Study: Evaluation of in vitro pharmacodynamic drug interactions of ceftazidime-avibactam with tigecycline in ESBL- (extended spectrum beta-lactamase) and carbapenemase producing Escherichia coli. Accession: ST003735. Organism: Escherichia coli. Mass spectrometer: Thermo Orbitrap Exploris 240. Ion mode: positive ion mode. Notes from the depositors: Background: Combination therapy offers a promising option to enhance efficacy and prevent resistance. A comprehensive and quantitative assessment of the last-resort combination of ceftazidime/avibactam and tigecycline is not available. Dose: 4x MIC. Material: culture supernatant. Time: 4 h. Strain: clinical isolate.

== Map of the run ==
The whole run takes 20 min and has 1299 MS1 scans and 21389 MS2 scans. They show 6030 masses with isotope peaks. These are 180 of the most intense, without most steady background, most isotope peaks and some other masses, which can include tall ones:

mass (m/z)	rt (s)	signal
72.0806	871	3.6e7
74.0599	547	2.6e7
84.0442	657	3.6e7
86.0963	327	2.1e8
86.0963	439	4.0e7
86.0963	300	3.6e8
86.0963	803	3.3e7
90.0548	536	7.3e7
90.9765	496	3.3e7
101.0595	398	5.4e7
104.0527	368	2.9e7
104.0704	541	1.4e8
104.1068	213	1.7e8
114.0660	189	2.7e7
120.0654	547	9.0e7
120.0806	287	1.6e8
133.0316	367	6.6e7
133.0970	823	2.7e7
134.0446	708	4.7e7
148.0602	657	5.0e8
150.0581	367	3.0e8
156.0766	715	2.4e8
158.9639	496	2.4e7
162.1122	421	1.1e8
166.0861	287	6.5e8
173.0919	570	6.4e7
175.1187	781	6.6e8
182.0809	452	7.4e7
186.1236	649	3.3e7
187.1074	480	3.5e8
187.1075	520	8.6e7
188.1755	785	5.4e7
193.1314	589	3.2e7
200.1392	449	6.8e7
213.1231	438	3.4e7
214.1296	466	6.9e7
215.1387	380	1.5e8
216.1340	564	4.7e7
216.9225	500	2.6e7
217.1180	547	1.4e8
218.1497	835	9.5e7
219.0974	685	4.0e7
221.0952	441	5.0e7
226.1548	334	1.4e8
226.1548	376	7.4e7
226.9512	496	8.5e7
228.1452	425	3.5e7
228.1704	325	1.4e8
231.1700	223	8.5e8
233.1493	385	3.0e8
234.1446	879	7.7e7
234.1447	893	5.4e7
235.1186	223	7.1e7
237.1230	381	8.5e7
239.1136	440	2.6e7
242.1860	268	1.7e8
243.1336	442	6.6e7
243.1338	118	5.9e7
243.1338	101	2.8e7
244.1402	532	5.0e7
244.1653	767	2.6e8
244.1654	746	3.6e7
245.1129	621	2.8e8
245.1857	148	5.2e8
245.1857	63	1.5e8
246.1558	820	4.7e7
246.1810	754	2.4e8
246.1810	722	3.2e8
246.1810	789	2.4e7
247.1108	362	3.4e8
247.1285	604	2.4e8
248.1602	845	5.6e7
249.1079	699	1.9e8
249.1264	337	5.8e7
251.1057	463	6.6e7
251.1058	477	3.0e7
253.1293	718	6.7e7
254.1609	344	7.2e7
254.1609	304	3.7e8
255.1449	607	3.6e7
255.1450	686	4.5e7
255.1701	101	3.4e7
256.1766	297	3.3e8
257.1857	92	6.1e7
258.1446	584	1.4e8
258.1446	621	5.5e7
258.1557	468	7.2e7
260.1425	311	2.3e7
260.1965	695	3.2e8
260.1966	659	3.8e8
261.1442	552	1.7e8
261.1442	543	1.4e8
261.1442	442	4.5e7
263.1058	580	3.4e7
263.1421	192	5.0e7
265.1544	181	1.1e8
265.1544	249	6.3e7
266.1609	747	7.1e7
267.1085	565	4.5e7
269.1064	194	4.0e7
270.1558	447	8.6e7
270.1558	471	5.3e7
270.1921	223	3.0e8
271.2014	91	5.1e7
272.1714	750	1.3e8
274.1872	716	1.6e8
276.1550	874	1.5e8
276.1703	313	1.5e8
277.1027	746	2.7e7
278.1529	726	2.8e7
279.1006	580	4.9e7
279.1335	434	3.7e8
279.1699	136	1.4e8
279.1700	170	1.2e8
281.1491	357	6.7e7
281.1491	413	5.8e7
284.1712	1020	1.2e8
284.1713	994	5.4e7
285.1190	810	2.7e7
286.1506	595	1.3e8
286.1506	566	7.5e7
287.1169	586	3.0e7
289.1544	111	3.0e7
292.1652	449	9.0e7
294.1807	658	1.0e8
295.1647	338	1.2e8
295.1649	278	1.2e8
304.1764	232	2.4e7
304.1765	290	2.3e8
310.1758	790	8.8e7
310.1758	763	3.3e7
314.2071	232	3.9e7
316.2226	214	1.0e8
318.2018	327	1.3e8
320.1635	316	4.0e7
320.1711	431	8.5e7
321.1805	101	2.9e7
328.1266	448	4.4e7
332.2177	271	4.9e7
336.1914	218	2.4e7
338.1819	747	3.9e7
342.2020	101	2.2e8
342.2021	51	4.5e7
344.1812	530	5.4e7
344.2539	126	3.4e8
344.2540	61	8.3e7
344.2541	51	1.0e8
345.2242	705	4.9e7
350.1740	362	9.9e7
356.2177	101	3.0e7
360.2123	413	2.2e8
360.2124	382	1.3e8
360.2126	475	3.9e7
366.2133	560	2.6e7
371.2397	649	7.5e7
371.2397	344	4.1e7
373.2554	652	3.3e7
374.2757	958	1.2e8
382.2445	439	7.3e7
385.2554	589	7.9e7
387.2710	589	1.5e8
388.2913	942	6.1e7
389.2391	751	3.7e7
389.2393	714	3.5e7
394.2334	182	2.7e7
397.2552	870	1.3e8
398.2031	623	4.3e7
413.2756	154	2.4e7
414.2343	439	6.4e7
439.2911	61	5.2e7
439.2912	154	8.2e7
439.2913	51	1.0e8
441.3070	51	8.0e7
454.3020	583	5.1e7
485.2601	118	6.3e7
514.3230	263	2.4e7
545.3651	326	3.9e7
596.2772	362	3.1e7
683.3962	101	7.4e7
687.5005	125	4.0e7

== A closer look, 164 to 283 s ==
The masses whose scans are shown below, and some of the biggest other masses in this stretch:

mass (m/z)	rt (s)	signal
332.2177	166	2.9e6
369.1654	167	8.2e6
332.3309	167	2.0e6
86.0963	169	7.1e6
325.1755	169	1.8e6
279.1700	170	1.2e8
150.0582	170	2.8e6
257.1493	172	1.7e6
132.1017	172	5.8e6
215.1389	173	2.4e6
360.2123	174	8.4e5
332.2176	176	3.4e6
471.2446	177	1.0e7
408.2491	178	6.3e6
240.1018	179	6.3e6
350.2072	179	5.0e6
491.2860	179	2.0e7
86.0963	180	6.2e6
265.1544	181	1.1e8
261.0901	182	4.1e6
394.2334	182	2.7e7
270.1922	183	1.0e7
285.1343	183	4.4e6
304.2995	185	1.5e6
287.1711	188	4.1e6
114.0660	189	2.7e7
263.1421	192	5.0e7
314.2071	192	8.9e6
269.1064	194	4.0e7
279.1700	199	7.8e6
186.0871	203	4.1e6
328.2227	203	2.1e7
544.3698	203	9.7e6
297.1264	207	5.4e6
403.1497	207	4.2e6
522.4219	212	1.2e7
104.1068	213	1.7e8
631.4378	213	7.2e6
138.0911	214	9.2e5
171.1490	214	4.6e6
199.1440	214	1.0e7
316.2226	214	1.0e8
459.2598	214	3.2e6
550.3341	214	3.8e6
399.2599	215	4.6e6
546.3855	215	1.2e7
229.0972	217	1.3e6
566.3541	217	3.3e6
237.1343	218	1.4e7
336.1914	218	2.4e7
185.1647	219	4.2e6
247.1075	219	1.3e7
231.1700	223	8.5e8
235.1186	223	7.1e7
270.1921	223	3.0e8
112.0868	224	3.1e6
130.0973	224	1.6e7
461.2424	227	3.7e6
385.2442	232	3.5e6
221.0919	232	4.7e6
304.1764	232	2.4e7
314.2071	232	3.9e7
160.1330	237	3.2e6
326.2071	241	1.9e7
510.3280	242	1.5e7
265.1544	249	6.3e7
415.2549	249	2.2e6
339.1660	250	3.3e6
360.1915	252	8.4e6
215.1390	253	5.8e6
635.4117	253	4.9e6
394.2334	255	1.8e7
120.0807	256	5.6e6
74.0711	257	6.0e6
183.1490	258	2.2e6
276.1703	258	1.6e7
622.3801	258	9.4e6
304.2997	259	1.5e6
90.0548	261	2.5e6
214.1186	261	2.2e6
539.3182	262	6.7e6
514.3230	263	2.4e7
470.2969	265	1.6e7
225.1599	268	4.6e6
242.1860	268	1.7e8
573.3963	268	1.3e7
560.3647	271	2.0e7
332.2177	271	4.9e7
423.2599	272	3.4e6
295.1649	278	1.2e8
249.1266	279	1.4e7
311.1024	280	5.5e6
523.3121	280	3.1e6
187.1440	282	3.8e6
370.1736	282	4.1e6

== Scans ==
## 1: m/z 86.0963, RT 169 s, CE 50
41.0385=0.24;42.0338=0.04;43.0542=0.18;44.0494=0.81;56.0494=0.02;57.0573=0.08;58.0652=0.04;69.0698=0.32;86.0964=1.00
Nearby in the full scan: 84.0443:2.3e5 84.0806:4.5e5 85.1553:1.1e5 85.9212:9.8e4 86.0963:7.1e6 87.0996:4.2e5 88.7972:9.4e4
Composition C5H12N+; not identified further. (p = 1.00).
Annotated peaks: 86.0964 C5H12N+ precursor; 69.0698 C5H9+ (loss of NH3); 58.0652 C3H8N+ (loss of C2H4); 44.0494 C2H6N+ (loss of C3H6); 43.0542 C3H7+ (loss of C2H5N); 42.0338 C2H4N+ (loss of C3H8); 41.0385 C3H5+ (loss of C2H7N)

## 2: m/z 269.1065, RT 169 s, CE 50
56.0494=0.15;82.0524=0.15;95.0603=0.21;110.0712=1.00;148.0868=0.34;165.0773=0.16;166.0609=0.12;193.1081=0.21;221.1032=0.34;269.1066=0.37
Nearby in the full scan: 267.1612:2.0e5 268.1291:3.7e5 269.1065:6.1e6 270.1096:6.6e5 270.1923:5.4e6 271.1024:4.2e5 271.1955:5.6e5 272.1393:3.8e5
Likely formula C11H16N4O2S ([M+H]+, ion C11H17N4O2S+). (p = 0.97). Likely class: Carboxylic acids and derivatives.
Possible structures for C11H16N4O2S [M+H]+ (probability): 0.17 CSCCC1NC(=O)C(Cc2cnc[nH]2)NC1=O (in silico); 0.83 not listed
Annotated peaks: 269.1066 C11H17N4O2S+ precursor; 221.1032 C10H13N4O2+ (loss of CH4S); 193.1081 C9H13N4O+ (loss of C2H4OS); 166.0609 C7H8N3O2+; 165.0773 C7H9N4O+; 148.0868 C8H10N3+; 110.0712 C5H8N3+; 95.0603 C5H7N2+; 56.0494 C3H6N+

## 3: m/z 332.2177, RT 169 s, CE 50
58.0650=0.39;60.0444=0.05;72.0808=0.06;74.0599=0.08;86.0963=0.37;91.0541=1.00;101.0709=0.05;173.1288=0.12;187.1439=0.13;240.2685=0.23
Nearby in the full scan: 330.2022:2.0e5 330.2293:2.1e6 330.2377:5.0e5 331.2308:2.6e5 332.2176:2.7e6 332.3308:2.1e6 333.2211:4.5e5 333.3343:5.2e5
Likely formula C15H29N3O5 ([M+H]+, ion C15H30N3O5+). (p = 0.97).
Possible structures for C15H29N3O5 [M+H]+ (probability): 0.50 Ile-Thr-Val, CCC(C)C(N)C(=O)NC(C(=O)NC(C(=O)O)C(C)C)C(C)O; 0.08 Leu-Thr-Val, CC(C)CC(N)C(=O)NC(C(=O)NC(C(=O)O)C(C)C)C(C)O; 0.42 not listed
Annotated peaks: 187.1439 C9H19N2O2+; 173.1288 C8H17N2O2+; 101.0709 C4H9N2O+; 91.0541 C7H7+; 86.0963 C5H12N+; 74.0599 C3H8NO+; 72.0808 C4H10N+; 60.0444 C2H6NO+; 58.0650 C3H8N+

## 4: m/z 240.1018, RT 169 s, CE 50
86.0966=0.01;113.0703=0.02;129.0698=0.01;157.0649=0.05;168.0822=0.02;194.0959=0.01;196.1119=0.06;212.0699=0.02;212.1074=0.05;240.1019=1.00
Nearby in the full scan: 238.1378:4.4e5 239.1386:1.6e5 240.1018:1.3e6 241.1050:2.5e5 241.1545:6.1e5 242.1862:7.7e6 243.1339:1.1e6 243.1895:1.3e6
Composition C15H14NO2+; not identified further. (p = 0.99).
Annotated peaks: 240.1019 C15H14NO2+ precursor; 212.1074 C14H14NO+ (loss of CO); 212.0699 C13H10NO2+ (loss of C2H4); 196.1119 C14H14N+ (loss of CO2); 194.0959 C14H12N+ (loss of CH2O2); 157.0649 C11H9O+ (loss of C4H5NO); 129.0698 C10H9+

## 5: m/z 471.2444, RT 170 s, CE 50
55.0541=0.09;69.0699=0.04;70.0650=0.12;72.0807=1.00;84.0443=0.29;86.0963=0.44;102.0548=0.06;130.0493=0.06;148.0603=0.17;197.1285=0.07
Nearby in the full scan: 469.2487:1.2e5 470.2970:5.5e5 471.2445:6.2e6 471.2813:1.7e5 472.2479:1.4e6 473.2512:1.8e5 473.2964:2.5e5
Composition C21H35N4O8+; not identified further. (p = 0.90).
Annotated peaks: 197.1285 C10H17N2O2+; 148.0603 C5H10NO4+; 130.0493 C5H8NO3+; 102.0548 C4H8NO2+; 86.0963 C5H12N+; 84.0443 C4H6NO+; 72.0807 C4H10N+; 70.0650 C4H8N+; 55.0541 C4H7+

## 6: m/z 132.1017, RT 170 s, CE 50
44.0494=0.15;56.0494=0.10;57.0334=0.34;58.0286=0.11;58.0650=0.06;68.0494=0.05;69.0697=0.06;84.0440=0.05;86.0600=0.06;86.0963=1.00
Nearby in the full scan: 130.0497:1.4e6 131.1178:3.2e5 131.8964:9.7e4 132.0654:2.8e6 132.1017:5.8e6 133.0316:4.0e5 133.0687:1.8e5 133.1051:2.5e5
Composition C6H14NO2+; not identified further. (p = 1.00). Likely class: Carboxylic acids and derivatives.
Annotated peaks: 86.0963 C5H12N+ (loss of CH2O2); 86.0600 C4H8NO+ (loss of C2H6O); 84.0440 C4H6NO+; 69.0697 C5H9+ (loss of CH5NO2); 68.0494 C4H6N+; 58.0650 C3H8N+ (loss of C3H6O2); 58.0286 C2H4NO+ (loss of C4H10O); 57.0334 C3H5O+ (loss of C3H9NO); 56.0494 C3H6N+ (loss of C3H8O2); 44.0494 C2H6N+ (loss of C4H8O2)

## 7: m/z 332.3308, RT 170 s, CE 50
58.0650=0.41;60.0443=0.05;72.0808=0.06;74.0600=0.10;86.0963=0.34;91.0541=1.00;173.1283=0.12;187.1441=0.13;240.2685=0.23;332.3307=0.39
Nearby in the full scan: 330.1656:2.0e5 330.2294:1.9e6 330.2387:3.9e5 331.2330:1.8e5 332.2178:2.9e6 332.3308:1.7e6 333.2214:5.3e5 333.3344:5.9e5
Likely formula C23H42N ([M]+, ion C23H42N+). (p = 0.95). Likely class: Benzene and substituted derivatives.
Possible structures for C23H42N [M]+ (probability): 0.23 benzyl-dodecyl-diethylazanium, CCCCCCCCCCCC[N+](CC)(CC)Cc1ccccc1; 0.07 Benzyl-dimethyl-tetradecylammonium, CCCCCCCCCCCCCC[N+](C)(C)Cc1ccccc1; 0.70 not listed
Annotated peaks: 332.3307 C23H42N+ precursor; 240.2685 C16H34N+ (loss of C7H8); 91.0541 C7H7+; 86.0963 C5H12N+; 72.0808 C4H10N+; 58.0650 C3H8N+

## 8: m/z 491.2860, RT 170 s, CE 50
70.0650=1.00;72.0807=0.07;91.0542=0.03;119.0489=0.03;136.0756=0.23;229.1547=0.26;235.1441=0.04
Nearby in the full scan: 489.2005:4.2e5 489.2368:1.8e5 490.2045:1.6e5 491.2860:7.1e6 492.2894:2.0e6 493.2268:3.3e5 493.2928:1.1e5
Composition C25H39N4O6+; not identified further. (p = 1.00).
Annotated peaks: 229.1547 C11H21N2O3+; 136.0756 C8H10NO+; 72.0807 C4H10N+; 70.0650 C4H8N+

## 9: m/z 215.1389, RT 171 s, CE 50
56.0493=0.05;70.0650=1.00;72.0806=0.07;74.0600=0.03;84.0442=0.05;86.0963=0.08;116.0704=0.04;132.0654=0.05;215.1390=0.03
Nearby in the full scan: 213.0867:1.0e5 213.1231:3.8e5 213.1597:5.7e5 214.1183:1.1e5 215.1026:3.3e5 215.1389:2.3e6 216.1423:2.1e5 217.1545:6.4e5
Formula C10H18N2O3, ion [M+H]+. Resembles H-Pro-Val-OH (CC(C)C(NC(=O)C1CCCN1)C(=O)O) but not peak for peak; possibly an isomer. Compound class: Organic acids and derivatives > Carboxylic acids and derivatives.
Annotated peaks: 215.1390 C10H19N2O3+ precursor; 116.0704 C5H10NO2+ (loss of C5H9NO); 86.0963 C5H12N+; 84.0442 C4H6NO+; 74.0600 C3H8NO+; 72.0806 C4H10N+; 70.0650 C4H8N+

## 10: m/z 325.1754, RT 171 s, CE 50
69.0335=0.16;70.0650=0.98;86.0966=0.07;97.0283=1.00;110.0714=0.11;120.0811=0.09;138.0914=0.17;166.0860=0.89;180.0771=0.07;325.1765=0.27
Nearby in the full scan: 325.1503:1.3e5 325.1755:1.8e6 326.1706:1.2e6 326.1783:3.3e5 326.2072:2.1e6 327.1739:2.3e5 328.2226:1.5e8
Likely formula C16H24N2O5 ([M+H]+, ion C16H25N2O5+). (p = 0.78).
Annotated peaks: 325.1765 C16H25N2O5+ precursor; 166.0860 C9H12NO2+; 138.0914 C8H12NO+; 120.0811 C8H10N+; 97.0283 C5H5O2+; 86.0966 C5H12N+; 70.0650 C4H8N+; 69.0335 C4H5O+

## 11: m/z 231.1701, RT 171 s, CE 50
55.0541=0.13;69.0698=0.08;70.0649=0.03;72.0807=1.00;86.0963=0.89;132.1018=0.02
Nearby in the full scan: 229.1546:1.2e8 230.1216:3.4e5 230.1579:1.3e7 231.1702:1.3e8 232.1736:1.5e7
C11H22N2O3, seen as [M+H]+. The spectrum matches ValylIsoleucine, CCC(C)C(NC(=O)C(N)C(C)C)C(=O)O (MSI level 2). Regioisomers cannot be ruled out by MS2. Belongs to Organic acids and derivatives > Carboxylic acids and derivatives.
Annotated peaks: 132.1018 C6H14NO2+ (loss of C5H9NO); 86.0963 C5H12N+; 72.0807 C4H10N+; 70.0649 C4H8N+; 55.0541 C4H7+

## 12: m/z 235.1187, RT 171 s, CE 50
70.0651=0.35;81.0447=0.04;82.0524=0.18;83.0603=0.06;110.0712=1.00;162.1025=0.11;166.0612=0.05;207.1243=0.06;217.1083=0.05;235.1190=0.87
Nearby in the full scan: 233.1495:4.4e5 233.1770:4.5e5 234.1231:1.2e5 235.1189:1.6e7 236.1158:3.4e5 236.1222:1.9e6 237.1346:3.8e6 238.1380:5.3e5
C11H14N4O2, seen as [M+H]+. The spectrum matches Cyclo(his-pro), O=C1NC(Cc2cnc[nH]2)C(=O)N2CCCC12 (MSI level 2). Class: Organic acids and derivatives > Carboxylic acids and derivatives.
Annotated peaks: 235.1190 C11H15N4O2+ precursor; 217.1083 C11H13N4O+ (loss of H2O); 207.1243 C10H15N4O+ (loss of CO); 166.0612 C7H8N3O2+ (loss of C4H7N); 162.1025 C9H12N3+ (loss of C2H3NO2); 110.0712 C5H8N3+; 83.0603 C4H7N2+; 81.0447 C4H5N2+; 70.0651 C4H8N+

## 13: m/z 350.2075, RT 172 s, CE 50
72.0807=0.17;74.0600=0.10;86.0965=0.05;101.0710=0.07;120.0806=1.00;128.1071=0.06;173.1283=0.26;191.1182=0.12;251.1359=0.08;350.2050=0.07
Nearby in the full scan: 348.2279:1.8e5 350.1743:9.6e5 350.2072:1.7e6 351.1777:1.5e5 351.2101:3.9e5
Likely formula C18H27N3O4 ([M+H]+, ion C18H28N3O4+). (p = 0.99).
Possible structures for C18H27N3O4 [M+H]+ (probability): 0.11 Ala-Phe-Leu, CC(C)CC(NC(=O)C(Cc1ccccc1)NC(=O)C(C)N)C(=O)O; 0.06 Ala-Phe-Ile, CCC(C)C(NC(=O)C(Cc1ccccc1)NC(=O)C(C)N)C(=O)O; 0.83 not listed
Annotated peaks: 350.2050 C18H28N3O4+ precursor; 191.1182 C11H15N2O+; 173.1283 C8H17N2O2+; 128.1071 C7H14NO+; 120.0806 C8H10N+; 101.0710 C4H9N2O+; 86.0965 C5H12N+; 74.0600 C3H8NO+; 72.0807 C4H10N+

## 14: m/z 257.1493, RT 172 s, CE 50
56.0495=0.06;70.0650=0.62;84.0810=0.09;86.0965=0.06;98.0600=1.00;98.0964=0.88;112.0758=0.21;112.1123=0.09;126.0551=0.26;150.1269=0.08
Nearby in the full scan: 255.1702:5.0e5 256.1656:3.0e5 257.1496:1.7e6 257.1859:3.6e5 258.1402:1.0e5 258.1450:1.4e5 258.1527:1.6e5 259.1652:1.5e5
Likely formula C12H20N2O4 ([M+H]+, ion C12H21N2O4+). (p = 0.75). Likely class: Carboxylic acids and derivatives.
Possible structures for C12H20N2O4 [M+H]+ (probability): 0.10 CCC(C)C(NC(=O)CN1CCCC1=O)C(=O)O; 0.06 CC(C)CC(NC(=O)C1CCCN1C=O)C(=O)O (in silico); 0.05 CCC(C)C(NC(=O)C1CCCN1C=O)C(=O)O (in silico); 0.03 CC(C)CC(NC(=O)CN1CCCC1=O)C(=O)O; 0.76 not listed
Annotated peaks: 150.1269 C10H16N+; 126.0551 C6H8NO2+; 112.1123 C7H14N+; 112.0758 C6H10NO+; 98.0964 C6H12N+; 98.0600 C5H8NO+; 86.0965 C5H12N+; 84.0810 C5H10N+; 70.0650 C4H8N+; 56.0495 C3H6N+

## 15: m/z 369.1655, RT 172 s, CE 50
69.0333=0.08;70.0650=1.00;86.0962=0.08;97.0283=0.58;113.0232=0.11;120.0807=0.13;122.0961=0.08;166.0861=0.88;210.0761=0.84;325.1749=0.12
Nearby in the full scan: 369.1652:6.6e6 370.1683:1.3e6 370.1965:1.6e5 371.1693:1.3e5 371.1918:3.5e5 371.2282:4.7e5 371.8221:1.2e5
Likely formula C17H24N2O7 ([M+H]+, ion C17H25N2O7+). (p = 0.94). Likely class: Carboxylic acids and derivatives.
Annotated peaks: 325.1749 C16H25N2O5+ (loss of CO2); 210.0761 C10H12NO4+; 166.0861 C9H12NO2+; 122.0961 C8H12N+; 120.0807 C8H10N+; 113.0232 C5H5O3+; 97.0283 C5H5O2+; 86.0962 C5H12N+; 70.0650 C4H8N+; 69.0333 C4H5O+

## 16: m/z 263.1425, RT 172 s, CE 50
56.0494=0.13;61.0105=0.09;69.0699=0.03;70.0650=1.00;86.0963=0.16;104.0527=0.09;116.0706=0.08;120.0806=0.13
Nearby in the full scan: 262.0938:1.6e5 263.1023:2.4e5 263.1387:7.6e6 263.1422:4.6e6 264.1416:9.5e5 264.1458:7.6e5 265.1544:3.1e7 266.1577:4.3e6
Likely formula C11H22N2O3S ([M+H]+, ion C11H23N2O3S+). (p = 0.99). Likely class: Carboxylic acids and derivatives.
Possible structures for C11H22N2O3S [M+H]+ (probability): 0.42 methionylisoleucine, CCC(C)C(NC(=O)C(N)CCSC)C(=O)O; 0.58 not listed
Annotated peaks: 120.0806 C8H10N+; 116.0706 C5H10NO2+; 104.0527 C4H10NS+; 86.0963 C5H12N+; 70.0650 C4H8N+; 61.0105 C2H5S+; 56.0494 C3H6N+

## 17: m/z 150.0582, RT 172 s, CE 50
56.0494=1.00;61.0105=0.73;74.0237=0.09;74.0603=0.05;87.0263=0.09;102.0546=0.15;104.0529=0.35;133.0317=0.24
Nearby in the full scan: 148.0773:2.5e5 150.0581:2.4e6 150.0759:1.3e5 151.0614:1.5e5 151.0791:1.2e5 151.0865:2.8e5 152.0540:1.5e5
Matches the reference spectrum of Methionine. Formula C5H11NO2S, ion [M+H]+, structure CSCCC(N)C(=O)O. (Organic acids and derivatives > Carboxylic acids and derivatives).
Annotated peaks: 133.0317 C5H9O2S+ (loss of NH3); 104.0529 C4H10NS+ (loss of CH2O2); 102.0546 C4H8NO2+ (loss of CH4S); 87.0263 C4H7S+ (loss of CH5NO2); 74.0603 C3H8NO+ (loss of C2H4OS); 74.0237 C2H4NO2+ (loss of C3H8S); 61.0105 C2H5S+ (loss of C3H7NO2); 56.0494 C3H6N+ (loss of C2H6O2S)

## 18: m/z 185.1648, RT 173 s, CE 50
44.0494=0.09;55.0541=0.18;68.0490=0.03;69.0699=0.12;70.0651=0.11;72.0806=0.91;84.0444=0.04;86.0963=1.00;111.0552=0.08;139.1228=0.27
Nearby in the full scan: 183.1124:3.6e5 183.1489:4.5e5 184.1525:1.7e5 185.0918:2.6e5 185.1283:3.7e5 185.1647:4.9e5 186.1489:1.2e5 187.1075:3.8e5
Composition C10H21N2O+; not identified further. (p = 1.00). Likely class: Carboxylic acids and derivatives.
Annotated peaks: 139.1228 C8H15N2+ (loss of C2H6O); 86.0963 C5H12N+ (loss of C5H9NO); 72.0806 C4H10N+; 70.0651 C4H8N+; 69.0699 C5H9+; 55.0541 C4H7+; 44.0494 C2H6N+

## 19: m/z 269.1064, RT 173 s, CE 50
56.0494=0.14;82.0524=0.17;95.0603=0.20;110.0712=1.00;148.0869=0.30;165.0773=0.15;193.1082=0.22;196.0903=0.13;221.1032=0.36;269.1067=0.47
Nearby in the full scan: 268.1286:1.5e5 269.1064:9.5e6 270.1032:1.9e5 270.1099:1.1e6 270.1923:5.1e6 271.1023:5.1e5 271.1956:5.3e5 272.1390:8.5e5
Likely formula C11H16N4O2S ([M+H]+, ion C11H17N4O2S+). (p = 0.97). Likely class: Carboxylic acids and derivatives.
Possible structures for C11H16N4O2S [M+H]+ (probability): 0.17 CSCCC1NC(=O)C(Cc2cnc[nH]2)NC1=O (in silico); 0.83 not listed
Annotated peaks: 269.1067 C11H17N4O2S+ precursor; 221.1032 C10H13N4O2+ (loss of CH4S); 196.0903 C9H14N3S+ (loss of C2H3NO2); 193.1082 C9H13N4O+ (loss of C2H4OS); 165.0773 C7H9N4O+; 148.0869 C8H10N3+; 110.0712 C5H8N3+; 95.0603 C5H7N2+; 56.0494 C3H6N+

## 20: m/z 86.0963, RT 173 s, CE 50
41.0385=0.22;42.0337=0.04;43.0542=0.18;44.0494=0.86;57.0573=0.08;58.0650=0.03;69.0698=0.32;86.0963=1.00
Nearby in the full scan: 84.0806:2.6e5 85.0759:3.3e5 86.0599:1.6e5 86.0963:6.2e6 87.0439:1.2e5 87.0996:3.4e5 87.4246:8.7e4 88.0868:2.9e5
Composition C5H12N+; not identified further. (p = 1.00).
Annotated peaks: 86.0963 C5H12N+ precursor; 69.0698 C5H9+ (loss of NH3); 44.0494 C2H6N+ (loss of C3H6); 43.0542 C3H7+ (loss of C2H5N); 42.0337 C2H4N+ (loss of C3H8); 41.0385 C3H5+ (loss of C2H7N)

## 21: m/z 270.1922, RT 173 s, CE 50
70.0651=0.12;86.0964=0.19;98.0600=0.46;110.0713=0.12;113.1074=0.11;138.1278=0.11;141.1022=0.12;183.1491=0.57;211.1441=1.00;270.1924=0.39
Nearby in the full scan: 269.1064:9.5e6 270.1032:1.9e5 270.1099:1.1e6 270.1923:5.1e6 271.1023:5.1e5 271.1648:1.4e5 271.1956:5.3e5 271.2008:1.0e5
Likely formula C12H23N5O2 ([M+H]+, ion C12H24N5O2+). (p = 0.98). Likely class: Carboxylic acids and derivatives.
Possible structures for C12H23N5O2 [M+H]+ (probability): 0.44 cyclo(L-Leu-Arg), CC(C)CC1NC(=O)C(CCCNC(=N)N)NC1=O; 0.07 CCC(C)C1NC(=O)C(CCCNC(=N)N)NC1=O (in silico); 0.49 not listed
Annotated peaks: 270.1924 C12H24N5O2+ precursor; 211.1441 C11H19N2O2+ (loss of CH5N3); 183.1491 C10H19N2O+ (loss of C2H5N3O); 141.1022 C7H13N2O+; 138.1278 C9H16N+; 113.1074 C6H13N2+; 110.0713 C5H8N3+; 98.0600 C5H8NO+; 86.0964 C5H12N+; 70.0651 C4H8N+

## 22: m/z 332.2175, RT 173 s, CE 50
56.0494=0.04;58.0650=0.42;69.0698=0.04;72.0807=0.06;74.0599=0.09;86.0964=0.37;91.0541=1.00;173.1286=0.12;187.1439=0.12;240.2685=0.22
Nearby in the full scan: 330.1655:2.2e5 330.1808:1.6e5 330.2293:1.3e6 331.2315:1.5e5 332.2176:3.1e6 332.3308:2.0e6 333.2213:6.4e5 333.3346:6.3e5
Likely formula C15H29N3O5 ([M+H]+, ion C15H30N3O5+). (p = 0.97).
Possible structures for C15H29N3O5 [M+H]+ (probability): 0.50 Ile-Thr-Val, CCC(C)C(N)C(=O)NC(C(=O)NC(C(=O)O)C(C)C)C(C)O; 0.08 Leu-Thr-Val, CC(C)CC(N)C(=O)NC(C(=O)NC(C(=O)O)C(C)C)C(C)O; 0.42 not listed
Annotated peaks: 187.1439 C9H19N2O2+; 173.1286 C8H17N2O2+; 91.0541 C7H7+; 86.0964 C5H12N+; 74.0599 C3H8NO+; 72.0807 C4H10N+; 58.0650 C3H8N+

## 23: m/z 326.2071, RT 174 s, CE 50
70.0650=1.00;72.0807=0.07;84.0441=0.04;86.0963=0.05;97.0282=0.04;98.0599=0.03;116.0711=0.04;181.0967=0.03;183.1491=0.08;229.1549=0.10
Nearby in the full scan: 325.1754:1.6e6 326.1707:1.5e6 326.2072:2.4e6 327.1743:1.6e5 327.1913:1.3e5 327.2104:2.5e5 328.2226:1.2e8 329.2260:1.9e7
Likely formula C16H27N3O4 ([M+H]+, ion C16H28N3O4+). (p = 0.98).
Possible structures for C16H27N3O4 [M+H]+ (probability): 0.15 Pro-Ile-Pro, CCC(C)C(NC(=O)C1CCCN1)C(=O)N1CCCC1C(=O)O; 0.08 Ile-Pro-Pro, CCC(C)C(N)C(=O)N1CCCC1C(=O)N1CCCC1C(=O)O; 0.07 Pro-Leu-Pro, CC(C)CC(NC(=O)C1CCCN1)C(=O)N1CCCC1C(=O)O; 0.70 not listed
Annotated peaks: 229.1549 C11H21N2O3+ (loss of C5H7NO); 183.1491 C10H19N2O+; 116.0711 C5H10NO2+; 97.0282 C5H5O2+; 86.0963 C5H12N+; 72.0807 C4H10N+; 70.0650 C4H8N+

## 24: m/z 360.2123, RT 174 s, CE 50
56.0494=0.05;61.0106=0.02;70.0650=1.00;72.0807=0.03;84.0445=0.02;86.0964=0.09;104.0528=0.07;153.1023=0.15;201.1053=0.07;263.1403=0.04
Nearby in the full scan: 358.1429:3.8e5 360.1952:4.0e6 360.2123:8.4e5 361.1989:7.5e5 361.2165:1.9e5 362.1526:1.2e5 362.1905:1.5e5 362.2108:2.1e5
Likely formula C16H29N3O6 ([M+H]+, ion C16H30N3O6+). (p = 0.90).
Annotated peaks: 153.1023 C8H13N2O+; 86.0964 C5H12N+; 70.0650 C4H8N+; 56.0494 C3H6N+

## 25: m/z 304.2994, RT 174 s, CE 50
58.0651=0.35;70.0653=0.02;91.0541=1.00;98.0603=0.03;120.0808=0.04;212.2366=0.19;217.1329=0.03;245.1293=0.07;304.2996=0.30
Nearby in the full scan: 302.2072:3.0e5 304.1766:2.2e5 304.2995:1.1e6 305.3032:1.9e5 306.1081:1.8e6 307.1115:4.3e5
Composition C21H38N+; not identified further. (p = 1.00). Likely class: Benzene and substituted derivatives.
Annotated peaks: 304.2996 C21H38N+ precursor; 212.2366 C14H30N+ (loss of C7H8); 120.0808 C8H10N+; 91.0541 C7H7+; 58.0651 C3H8N+

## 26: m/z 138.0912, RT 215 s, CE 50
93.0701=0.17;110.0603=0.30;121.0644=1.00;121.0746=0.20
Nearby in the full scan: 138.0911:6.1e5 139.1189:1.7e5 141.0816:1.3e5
Composition C8H12NO+; not identified further. Possibly formed in the source. (p = 1.00).
Annotated peaks: 121.0644 C8H9O+ (loss of NH3); 110.0603 C6H8NO+ (loss of C2H4); 93.0701 C7H9+ (loss of CH3NO)

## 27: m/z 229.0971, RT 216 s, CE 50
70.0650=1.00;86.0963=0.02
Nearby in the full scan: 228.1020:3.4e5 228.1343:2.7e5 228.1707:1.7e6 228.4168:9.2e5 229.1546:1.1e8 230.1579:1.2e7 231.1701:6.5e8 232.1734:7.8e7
Composition C13H13N2O2+; not identified further. Another ion of the same compound would help confirm this. (p = 0.92).
Annotated peaks: 70.0650 C4H8N+

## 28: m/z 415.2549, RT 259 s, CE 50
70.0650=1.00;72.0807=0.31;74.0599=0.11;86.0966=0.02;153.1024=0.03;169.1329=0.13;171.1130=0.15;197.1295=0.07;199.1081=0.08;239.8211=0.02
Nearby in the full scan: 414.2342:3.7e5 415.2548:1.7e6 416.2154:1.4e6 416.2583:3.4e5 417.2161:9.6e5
Likely formula C19H34N4O6 ([M+H]+, ion C19H35N4O6+). (p = 1.00). Likely class: Polypeptides.
Possible structures for C19H34N4O6 [M+H]+ (probability): 0.21 CC(C)C(NC(=O)C(NC(=O)C1CCCN1C(=O)C(N)C(C)O)C(C)C)C(=O)O (in silico); 0.79 not listed
Annotated peaks: 199.1081 C9H15N2O3+; 171.1130 C8H15N2O2+; 169.1329 C9H17N2O+; 74.0599 C3H8NO+; 72.0807 C4H10N+; 70.0650 C4H8N+

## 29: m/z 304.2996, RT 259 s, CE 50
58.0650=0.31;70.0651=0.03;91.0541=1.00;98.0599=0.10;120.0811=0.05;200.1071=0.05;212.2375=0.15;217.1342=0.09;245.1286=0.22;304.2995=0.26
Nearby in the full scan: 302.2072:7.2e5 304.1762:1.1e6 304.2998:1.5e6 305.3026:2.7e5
[M]+ of C21H38N: Benzododecinium, CCCCCCCCCCCC[N+](C)(C)Cc1ccccc1, or an isomer much like it. (p = 0.98). Likely class: Benzene and substituted derivatives.
Annotated peaks: 304.2995 C21H38N+ precursor; 212.2375 C14H30N+ (loss of C7H8); 120.0811 C8H10N+; 91.0541 C7H7+; 58.0650 C3H8N+

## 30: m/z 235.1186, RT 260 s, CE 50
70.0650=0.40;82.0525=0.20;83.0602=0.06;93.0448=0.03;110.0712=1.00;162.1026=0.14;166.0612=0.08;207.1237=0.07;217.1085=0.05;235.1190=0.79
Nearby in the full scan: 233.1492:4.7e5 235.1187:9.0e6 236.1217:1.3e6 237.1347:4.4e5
Neutral formula C11H14N4O2 ([M+H]+); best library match Cyclo(his-pro), SMILES O=C1NC(Cc2cnc[nH]2)C(=O)N2CCCC12. Class: Organic acids and derivatives > Carboxylic acids and derivatives.
Annotated peaks: 235.1190 C11H15N4O2+ precursor; 217.1085 C11H13N4O+ (loss of H2O); 207.1237 C10H15N4O+ (loss of CO); 166.0612 C7H8N3O2+ (loss of C4H7N); 162.1026 C9H12N3+ (loss of C2H3NO2); 110.0712 C5H8N3+; 93.0448 C5H5N2+; 83.0602 C4H7N2+; 70.0650 C4H8N+

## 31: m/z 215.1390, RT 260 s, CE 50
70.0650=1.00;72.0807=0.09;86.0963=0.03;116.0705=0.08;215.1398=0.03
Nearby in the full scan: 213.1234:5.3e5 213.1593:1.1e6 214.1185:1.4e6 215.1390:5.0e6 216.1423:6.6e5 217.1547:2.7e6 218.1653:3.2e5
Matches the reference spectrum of H-Pro-Val-OH. Formula C10H18N2O3, ion [M+H]+, structure CC(C)C(NC(=O)C1CCCN1)C(=O)O. (Carboxylic acids and derivatives).
Annotated peaks: 215.1398 C10H19N2O3+ precursor; 116.0705 C5H10NO2+ from *NC(C(=O)O)C(C)C; 86.0963 C5H12N+; 72.0807 C4H10N+ valine immonium; 70.0650 C4H8N+ pyrrolinium (proline/pyrrolidine immonium)

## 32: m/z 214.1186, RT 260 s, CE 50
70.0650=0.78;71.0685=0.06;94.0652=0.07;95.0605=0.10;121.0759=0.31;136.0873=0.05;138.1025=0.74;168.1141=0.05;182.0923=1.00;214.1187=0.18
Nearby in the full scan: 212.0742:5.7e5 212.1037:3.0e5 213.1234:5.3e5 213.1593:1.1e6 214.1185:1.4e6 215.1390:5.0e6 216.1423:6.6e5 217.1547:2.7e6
Likely formula C9H15N3O3 ([M+H]+, ion C9H16N3O3+). (p = 0.87). Likely class: Carboxylic acids and derivatives.
Annotated peaks: 214.1187 C9H16N3O3+ precursor; 182.0923 C8H12N3O2+ (loss of CH4O); 138.1025 C7H12N3+ (loss of C2H4O3); 136.0873 C7H10N3+ (loss of C2H6O3); 121.0759 C7H9N2+ (loss of C2H7NO3); 95.0605 C5H7N2+; 94.0652 C6H8N+; 70.0650 C4H8N+

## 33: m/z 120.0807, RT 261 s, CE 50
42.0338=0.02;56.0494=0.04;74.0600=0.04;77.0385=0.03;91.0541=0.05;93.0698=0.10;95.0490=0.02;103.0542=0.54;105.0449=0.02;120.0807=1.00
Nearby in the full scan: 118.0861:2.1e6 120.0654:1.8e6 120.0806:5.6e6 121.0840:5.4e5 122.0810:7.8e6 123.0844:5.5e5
Composition C8H10N+; not identified further. Possibly formed in the source. (p = 1.00).
Annotated peaks: 120.0807 C8H10N+ precursor; 103.0542 C8H7+ (loss of NH3); 93.0698 C7H9+ (loss of HCN); 91.0541 C7H7+ (loss of CH3N); 77.0385 C6H5+ (loss of C2H5N); 56.0494 C3H6N+ (loss of C5H4)

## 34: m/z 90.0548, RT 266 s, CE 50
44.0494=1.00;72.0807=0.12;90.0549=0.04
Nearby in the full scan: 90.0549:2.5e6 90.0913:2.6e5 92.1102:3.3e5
Composition C3H8NO2+; not identified further. (p = 1.00). Likely class: Carboxylic acids and derivatives. Possibly formed in the source.
Annotated peaks: 90.0549 C3H8NO2+ precursor; 44.0494 C2H6N+ (loss of CH2O2)

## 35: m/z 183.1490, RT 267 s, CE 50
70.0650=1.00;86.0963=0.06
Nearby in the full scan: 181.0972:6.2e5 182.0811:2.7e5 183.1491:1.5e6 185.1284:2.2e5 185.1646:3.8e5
Composition C10H19N2O+; not identified further. (p = 1.00). Likely class: Carboxylic acids and derivatives.
Annotated peaks: 86.0963 C5H12N+ (loss of C5H7NO); 70.0650 C4H8N+

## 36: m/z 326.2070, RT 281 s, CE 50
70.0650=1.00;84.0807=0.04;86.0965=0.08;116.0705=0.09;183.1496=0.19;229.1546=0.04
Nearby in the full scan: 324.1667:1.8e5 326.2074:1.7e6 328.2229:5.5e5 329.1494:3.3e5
Likely formula C16H27N3O4 ([M+H]+, ion C16H28N3O4+). (p = 0.99).
Possible structures for C16H27N3O4 [M+H]+ (probability): 0.16 Pro-Ile-Pro, CCC(C)C(NC(=O)C1CCCN1)C(=O)N1CCCC1C(=O)O; 0.08 Ile-Pro-Pro, CCC(C)C(N)C(=O)N1CCCC1C(=O)N1CCCC1C(=O)O; 0.07 Pro-Leu-Pro, CC(C)CC(NC(=O)C1CCCN1)C(=O)N1CCCC1C(=O)O; 0.69 not listed
Annotated peaks: 229.1546 C11H21N2O3+ (loss of C5H7NO); 183.1496 C10H19N2O+; 116.0705 C5H10NO2+; 86.0965 C5H12N+; 84.0807 C5H10N+; 70.0650 C4H8N+

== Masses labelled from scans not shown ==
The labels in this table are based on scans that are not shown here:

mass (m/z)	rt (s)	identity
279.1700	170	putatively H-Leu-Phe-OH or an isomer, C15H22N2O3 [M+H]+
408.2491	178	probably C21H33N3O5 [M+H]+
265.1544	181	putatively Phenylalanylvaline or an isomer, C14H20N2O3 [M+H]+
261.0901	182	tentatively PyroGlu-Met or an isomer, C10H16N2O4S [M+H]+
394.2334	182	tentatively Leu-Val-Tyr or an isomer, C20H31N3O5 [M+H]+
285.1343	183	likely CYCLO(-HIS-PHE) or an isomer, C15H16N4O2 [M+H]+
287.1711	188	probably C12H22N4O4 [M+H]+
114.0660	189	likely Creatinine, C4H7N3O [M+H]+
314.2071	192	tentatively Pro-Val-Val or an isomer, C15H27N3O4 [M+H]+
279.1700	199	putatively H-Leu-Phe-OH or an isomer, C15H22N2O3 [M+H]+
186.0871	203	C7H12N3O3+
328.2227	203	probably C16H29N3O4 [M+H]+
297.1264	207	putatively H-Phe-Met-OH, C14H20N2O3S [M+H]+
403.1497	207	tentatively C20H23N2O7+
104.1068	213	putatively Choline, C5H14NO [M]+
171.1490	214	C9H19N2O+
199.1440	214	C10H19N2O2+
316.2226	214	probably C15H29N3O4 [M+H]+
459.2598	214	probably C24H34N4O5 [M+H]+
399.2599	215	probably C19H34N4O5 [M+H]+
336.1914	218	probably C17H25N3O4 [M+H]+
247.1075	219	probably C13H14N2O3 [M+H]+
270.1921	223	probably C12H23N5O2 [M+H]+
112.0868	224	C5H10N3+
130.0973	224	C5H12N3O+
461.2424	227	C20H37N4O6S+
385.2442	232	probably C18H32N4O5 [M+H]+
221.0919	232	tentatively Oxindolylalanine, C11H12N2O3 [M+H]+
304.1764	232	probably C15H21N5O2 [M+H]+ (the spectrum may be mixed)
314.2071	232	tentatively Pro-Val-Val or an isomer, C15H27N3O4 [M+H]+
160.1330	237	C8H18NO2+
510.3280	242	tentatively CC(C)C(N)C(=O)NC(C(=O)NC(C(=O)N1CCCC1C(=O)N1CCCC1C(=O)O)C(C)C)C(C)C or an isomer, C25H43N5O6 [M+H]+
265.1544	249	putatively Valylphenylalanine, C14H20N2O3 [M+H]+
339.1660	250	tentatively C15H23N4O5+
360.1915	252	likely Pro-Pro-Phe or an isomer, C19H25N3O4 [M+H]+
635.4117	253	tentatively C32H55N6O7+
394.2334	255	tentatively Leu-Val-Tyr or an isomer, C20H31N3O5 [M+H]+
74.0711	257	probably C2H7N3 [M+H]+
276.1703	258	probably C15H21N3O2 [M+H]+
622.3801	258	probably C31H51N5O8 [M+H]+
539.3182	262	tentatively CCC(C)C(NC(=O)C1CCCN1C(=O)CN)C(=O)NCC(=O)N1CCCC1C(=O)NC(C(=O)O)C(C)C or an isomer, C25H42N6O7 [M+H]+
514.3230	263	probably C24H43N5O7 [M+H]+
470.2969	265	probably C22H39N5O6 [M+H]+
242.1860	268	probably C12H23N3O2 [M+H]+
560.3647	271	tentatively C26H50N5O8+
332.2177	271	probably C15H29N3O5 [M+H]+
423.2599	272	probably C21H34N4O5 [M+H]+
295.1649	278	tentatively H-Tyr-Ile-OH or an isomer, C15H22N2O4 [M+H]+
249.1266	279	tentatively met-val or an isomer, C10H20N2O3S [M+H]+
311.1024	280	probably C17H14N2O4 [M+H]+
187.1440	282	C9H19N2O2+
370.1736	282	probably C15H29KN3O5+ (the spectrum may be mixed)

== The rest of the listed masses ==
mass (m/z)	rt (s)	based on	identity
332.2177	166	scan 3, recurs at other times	probably C15H29N3O5 [M+H]+ (perhaps background, or a peak's tail)
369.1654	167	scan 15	probably C17H24N2O7 [M+H]+
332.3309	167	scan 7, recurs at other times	probably C23H42N [M]+ (perhaps background, or a peak's tail)
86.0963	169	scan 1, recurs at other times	C5H12N+ (perhaps background, or a peak's tail)
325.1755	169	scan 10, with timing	C16H25N2O5+, probably an in-source fragment of the molecule that gives 369.1654 (C17H24N2O7)
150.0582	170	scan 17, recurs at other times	putatively Methionine, C5H11NO2S [M+H]+ (perhaps background, or a peak's tail)
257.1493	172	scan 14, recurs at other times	probably C12H20N2O4 [M+H]+ (perhaps background, or a peak's tail)
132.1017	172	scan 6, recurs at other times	C6H14NO2+ (perhaps background, or a peak's tail)
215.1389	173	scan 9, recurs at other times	tentatively H-Pro-Val-OH or an isomer, C10H18N2O3 [M+H]+ (perhaps background, or a peak's tail)
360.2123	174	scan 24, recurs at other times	probably C16H29N3O6 [M+H]+ (perhaps background, or a peak's tail)
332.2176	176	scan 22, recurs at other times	probably C15H29N3O5 [M+H]+ (perhaps background, or a peak's tail)
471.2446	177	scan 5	C21H35N4O8+
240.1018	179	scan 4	C15H14NO2+
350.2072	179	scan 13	probably C18H27N3O4 [M+H]+
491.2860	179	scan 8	C25H39N4O6+
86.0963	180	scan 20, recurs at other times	C5H12N+ (perhaps background, or a peak's tail)
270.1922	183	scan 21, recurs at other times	probably C12H23N5O2 [M+H]+ (perhaps background, or a peak's tail)
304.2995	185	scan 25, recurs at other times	C21H38N+ (perhaps background, or a peak's tail)
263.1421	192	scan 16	probably C11H22N2O3S [M+H]+
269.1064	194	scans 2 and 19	probably C11H16N4O2S [M+H]+
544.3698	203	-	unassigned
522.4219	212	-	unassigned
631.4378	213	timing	probably [2M+H]+ of the molecule that gives 316.2226 (C15H29N3O4)
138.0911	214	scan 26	C8H12NO+
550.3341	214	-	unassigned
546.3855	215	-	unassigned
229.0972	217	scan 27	probably C13H13N2O2+
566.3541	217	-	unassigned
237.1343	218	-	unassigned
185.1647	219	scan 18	C10H21N2O+
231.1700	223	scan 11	putatively ValylIsoleucine or an isomer, C11H22N2O3 [M+H]+
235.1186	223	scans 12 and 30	putatively Cyclo(his-pro), C11H14N4O2 [M+H]+
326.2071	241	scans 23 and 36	probably C16H27N3O4 [M+H]+
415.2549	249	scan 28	probably C19H34N4O6 [M+H]+
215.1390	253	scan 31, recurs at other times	putatively H-Pro-Val-OH, C10H18N2O3 [M+H]+ (perhaps background, or a peak's tail)
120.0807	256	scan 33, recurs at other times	C8H10N+ (perhaps background, or a peak's tail)
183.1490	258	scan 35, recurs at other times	C10H19N2O+ (perhaps background, or a peak's tail)
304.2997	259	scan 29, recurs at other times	Benzododecinium or an isomer, C21H38N [M]+, usually a lab contaminant (perhaps background, or a peak's tail)
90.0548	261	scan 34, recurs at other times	C3H8NO2+ (perhaps background, or a peak's tail)
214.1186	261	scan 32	probably C9H15N3O3 [M+H]+
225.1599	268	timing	probably [M+H-NH3]+ of the molecule that gives 242.1860 (C12H23N3O2)
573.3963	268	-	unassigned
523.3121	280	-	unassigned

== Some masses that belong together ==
- At 167 s, 2 masses probably come from one molecule, C17H24N2O7: 369.1654 [M+H]+ and 325.1755 fragment.
- At 214 s, 2 masses probably come from one molecule, C15H29N3O4: 316.2226 [M+H]+ and 631.4378 [2M+H]+.
- At 268 s, 2 masses probably come from one molecule, C12H23N3O2: 242.1860 [M+H]+ and 225.1599 [M+H-NH3]+.